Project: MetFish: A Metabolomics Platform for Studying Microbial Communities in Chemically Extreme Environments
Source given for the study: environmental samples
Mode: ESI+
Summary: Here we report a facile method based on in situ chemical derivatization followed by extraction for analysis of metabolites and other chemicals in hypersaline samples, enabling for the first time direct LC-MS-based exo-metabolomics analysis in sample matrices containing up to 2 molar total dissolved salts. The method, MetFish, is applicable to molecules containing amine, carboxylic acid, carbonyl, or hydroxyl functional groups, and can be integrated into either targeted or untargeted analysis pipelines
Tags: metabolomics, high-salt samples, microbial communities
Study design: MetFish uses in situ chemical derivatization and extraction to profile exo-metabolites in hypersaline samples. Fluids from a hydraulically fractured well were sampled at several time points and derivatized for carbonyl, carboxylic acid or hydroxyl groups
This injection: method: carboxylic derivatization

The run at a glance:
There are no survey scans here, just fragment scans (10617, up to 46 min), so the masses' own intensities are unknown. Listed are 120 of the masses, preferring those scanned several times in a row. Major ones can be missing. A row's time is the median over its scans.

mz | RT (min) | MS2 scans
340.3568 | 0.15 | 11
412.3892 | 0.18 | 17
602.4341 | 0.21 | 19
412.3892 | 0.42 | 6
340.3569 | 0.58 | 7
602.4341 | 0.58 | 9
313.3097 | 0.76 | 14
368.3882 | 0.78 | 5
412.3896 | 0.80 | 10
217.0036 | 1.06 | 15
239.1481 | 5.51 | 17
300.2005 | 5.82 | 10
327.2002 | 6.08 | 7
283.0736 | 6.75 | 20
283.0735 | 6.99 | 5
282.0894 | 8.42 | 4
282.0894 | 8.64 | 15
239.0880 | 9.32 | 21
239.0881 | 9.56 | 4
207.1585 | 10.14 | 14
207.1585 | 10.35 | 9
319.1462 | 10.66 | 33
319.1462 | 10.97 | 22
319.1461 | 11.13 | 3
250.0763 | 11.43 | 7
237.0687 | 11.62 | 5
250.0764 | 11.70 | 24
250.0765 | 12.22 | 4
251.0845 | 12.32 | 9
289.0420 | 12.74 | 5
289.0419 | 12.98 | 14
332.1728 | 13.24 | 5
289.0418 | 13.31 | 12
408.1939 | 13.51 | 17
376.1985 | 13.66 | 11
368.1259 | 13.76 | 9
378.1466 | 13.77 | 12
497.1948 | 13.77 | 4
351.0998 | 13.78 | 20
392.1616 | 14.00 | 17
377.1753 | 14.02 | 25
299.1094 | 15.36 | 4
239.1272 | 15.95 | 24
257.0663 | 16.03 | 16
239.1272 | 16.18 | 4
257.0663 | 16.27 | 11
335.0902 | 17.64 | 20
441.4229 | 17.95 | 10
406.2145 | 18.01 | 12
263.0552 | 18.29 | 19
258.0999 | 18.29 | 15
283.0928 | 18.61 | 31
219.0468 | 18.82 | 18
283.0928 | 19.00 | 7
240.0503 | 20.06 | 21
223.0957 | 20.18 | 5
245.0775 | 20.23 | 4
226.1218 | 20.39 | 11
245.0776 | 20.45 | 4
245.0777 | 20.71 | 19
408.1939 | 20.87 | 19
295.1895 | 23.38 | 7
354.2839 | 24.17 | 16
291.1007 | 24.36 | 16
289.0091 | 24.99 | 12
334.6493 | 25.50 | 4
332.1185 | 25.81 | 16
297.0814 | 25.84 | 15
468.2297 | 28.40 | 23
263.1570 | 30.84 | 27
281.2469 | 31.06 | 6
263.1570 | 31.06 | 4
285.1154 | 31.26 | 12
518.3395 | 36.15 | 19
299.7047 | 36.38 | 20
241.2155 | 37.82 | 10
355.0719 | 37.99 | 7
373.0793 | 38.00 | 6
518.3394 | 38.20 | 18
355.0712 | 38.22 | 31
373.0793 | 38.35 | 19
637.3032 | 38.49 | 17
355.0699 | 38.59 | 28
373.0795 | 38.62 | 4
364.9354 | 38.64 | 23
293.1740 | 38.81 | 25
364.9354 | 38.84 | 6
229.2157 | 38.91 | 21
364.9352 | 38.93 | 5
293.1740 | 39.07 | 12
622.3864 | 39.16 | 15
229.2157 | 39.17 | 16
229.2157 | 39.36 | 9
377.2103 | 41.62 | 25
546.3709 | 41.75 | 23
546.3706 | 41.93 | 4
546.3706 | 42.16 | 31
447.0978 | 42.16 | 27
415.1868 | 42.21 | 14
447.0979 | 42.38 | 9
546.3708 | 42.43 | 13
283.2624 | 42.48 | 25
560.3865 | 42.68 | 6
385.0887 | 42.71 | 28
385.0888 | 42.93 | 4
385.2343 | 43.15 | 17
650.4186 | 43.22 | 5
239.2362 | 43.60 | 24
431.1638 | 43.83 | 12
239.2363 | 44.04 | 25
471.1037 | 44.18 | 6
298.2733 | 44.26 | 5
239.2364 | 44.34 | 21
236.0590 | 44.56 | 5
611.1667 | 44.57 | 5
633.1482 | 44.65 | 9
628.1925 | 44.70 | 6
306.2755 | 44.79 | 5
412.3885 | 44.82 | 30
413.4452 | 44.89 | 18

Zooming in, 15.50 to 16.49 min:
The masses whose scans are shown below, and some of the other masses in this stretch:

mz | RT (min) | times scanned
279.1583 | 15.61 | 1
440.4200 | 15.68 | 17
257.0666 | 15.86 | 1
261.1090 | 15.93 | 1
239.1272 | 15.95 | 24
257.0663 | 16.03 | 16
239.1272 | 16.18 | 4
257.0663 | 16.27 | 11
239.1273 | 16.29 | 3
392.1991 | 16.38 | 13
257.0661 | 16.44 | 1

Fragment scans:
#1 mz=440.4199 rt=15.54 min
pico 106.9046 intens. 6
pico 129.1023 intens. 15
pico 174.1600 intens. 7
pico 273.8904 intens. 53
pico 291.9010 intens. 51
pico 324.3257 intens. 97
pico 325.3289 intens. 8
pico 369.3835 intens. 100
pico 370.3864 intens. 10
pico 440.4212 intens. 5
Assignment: By mass alone: 174.1600 C8H20N3O+, 129.1023 C6H13N2O+.

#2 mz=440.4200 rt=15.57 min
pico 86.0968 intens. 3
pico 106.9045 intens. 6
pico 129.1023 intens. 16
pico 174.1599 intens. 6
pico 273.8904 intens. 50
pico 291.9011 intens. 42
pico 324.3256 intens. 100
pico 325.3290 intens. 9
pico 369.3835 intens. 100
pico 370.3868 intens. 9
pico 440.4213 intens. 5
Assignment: By mass alone: 174.1599 C8H20N3O+, 129.1023 C6H13N2O+.

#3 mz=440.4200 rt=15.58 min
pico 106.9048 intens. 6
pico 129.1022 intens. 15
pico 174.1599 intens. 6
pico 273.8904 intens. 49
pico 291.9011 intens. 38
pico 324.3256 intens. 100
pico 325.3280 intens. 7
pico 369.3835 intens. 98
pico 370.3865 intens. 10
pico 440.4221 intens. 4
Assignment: By mass alone: 174.1599 C8H20N3O+, 129.1022 C6H13N2O+.

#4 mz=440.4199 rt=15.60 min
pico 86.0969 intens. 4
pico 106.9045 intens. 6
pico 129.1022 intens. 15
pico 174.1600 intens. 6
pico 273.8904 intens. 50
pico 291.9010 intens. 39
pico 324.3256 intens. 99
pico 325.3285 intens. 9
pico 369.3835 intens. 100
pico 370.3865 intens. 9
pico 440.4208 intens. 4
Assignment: By mass alone: 174.1600 C8H20N3O+, 129.1022 C6H13N2O+.

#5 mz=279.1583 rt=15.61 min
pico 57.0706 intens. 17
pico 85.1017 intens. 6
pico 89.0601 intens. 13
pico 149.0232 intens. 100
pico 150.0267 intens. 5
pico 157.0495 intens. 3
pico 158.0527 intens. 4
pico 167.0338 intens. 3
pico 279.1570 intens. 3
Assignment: Ion C16H23O4+, likely [M+H]+ of C16H22O4; structure open.

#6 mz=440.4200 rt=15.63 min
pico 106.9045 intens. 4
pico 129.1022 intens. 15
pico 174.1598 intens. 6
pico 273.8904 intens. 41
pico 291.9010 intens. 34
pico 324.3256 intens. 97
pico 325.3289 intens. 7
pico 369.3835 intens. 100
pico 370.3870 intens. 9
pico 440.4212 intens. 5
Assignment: By mass alone: 174.1598 C8H20N3O+, 129.1022 C6H13N2O+.

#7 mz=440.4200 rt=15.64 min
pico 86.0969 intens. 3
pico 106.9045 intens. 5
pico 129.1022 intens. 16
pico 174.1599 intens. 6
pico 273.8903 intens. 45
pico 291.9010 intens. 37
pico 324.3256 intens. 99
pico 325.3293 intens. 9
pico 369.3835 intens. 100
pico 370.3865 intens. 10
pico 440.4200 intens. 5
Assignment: By mass alone: 174.1599 C8H20N3O+, 129.1022 C6H13N2O+.

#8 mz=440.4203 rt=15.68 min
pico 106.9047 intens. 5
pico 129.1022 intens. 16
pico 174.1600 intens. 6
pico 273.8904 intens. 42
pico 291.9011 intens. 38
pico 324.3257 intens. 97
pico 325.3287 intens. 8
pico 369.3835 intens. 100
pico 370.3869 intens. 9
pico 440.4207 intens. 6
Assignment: By mass alone: 174.1600 C8H20N3O+, 129.1022 C6H13N2O+.

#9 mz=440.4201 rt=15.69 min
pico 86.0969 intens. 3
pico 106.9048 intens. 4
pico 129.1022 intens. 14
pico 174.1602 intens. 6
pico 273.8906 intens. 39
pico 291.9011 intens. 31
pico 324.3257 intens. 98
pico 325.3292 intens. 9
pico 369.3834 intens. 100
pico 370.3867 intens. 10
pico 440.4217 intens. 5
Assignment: By mass alone: 174.1602 C8H20N3O+, 129.1022 C6H13N2O+.

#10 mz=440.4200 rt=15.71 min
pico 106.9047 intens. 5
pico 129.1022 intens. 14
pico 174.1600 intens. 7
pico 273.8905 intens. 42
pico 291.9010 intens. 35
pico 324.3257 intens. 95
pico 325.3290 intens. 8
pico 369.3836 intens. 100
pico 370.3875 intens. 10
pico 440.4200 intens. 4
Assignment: By mass alone: 174.1600 C8H20N3O+, 129.1022 C6H13N2O+.

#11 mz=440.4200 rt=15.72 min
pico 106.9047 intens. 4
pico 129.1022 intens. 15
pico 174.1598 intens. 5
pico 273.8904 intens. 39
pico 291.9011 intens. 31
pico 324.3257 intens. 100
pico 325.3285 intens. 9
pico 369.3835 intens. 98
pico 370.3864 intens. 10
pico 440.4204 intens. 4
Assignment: By mass alone: 174.1598 C8H20N3O+, 129.1022 C6H13N2O+.

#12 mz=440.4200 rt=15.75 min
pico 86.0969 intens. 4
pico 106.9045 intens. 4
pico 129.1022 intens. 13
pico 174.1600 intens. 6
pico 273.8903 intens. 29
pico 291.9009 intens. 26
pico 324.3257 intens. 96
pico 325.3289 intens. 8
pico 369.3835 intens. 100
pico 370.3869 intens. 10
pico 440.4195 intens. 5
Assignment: Formula candidates: C26H54N3O2+ 0.67. Top candidate: [M+H]+ of C26H53N3O2. Assuming C26H54N3O2+: fragment formulas: 369.3835 C23H49N2O+, 324.3257 C21H42NO+, 174.1600 C8H20N3O+, 129.1022 C6H13N2O+.

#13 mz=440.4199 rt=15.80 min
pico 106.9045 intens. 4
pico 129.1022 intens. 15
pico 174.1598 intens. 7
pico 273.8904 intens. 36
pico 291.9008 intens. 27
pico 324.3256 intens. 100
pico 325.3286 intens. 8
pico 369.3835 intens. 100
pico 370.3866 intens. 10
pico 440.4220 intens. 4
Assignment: By mass alone: 174.1598 C8H20N3O+, 129.1022 C6H13N2O+.

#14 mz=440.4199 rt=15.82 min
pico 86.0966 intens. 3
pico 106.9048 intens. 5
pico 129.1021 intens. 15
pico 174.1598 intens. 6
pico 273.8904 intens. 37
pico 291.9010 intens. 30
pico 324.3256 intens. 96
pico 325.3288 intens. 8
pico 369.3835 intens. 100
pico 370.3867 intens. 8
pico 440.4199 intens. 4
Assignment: By mass alone: 174.1598 C8H20N3O+, 129.1021 C6H13N2O+.

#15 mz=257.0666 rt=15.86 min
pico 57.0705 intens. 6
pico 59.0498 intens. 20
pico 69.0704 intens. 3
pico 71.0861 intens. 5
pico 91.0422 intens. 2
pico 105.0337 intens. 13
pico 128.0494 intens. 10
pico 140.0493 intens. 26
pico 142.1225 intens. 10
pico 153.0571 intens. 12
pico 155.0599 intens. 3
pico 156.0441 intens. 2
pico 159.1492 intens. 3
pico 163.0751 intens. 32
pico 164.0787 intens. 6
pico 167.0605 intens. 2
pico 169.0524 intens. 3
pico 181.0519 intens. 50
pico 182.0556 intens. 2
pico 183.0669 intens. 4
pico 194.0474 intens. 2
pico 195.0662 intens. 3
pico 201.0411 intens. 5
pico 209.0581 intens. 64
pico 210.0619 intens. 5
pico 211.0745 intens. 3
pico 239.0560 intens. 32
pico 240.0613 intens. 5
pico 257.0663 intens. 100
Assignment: Fragments: 239.0560 C12H7N4O2+, 140.0493 C10H6N+, 128.0494 C9H6N+, 105.0337 C7H5O+. Ion C12H9N4O3+, likely [M+H]+ of C12H8N4O3; structure open.

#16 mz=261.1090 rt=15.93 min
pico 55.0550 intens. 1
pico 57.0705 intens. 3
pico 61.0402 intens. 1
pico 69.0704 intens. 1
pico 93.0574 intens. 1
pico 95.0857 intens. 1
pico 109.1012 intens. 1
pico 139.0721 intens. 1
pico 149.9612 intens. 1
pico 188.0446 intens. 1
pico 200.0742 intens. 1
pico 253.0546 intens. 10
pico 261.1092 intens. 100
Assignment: The ion is C13H18NaO4+. This ion alone may not settle the call.

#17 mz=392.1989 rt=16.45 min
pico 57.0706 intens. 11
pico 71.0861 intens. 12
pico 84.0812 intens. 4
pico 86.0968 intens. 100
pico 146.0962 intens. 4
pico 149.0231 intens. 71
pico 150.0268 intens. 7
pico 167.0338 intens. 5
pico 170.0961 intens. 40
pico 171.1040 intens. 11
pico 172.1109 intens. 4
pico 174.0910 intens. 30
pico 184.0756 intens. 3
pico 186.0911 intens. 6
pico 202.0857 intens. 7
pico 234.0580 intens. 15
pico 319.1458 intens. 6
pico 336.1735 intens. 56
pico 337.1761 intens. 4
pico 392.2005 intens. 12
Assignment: Peaks explained: 149.0231 C8H5O3+, 86.0968 C5H12N+. Ion C20H30N3O3S+, likely [M+H]+ of C20H29N3O3S; structure open.
Structure candidates for C20H29N3O3S [M+H]+, most likely first:
  CCC(=O)NCCCCCNS(=O)(=O)c1cccc2c(N(C)C)cccc12 (in silico): 21%
  none of these: 79%

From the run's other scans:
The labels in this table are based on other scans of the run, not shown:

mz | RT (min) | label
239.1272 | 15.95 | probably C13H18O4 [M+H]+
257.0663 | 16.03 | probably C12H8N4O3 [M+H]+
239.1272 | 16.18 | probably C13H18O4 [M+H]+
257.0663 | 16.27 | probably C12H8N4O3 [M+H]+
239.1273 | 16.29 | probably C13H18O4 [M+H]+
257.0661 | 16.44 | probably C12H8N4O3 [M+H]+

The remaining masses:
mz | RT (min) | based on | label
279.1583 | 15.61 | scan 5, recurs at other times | probably C16H22O4 [M+H]+ (perhaps background, or a peak's tail)
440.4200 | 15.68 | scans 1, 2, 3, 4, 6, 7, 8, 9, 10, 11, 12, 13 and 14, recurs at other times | no label (perhaps background, or a peak's tail)
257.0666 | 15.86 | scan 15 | probably C12H8N4O3 [M+H]+
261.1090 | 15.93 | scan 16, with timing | probably [M+Na]+ of the molecule that gives 239.1272 (C13H18O4)
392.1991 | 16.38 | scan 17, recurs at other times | probably C20H29N3O3S [M+H]+ (perhaps background, or a peak's tail)

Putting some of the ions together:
- At 15.95 min, 2 masses probably come from one molecule, C13H18O4: 239.1272 [M+H]+ and 261.1090 [M+Na]+.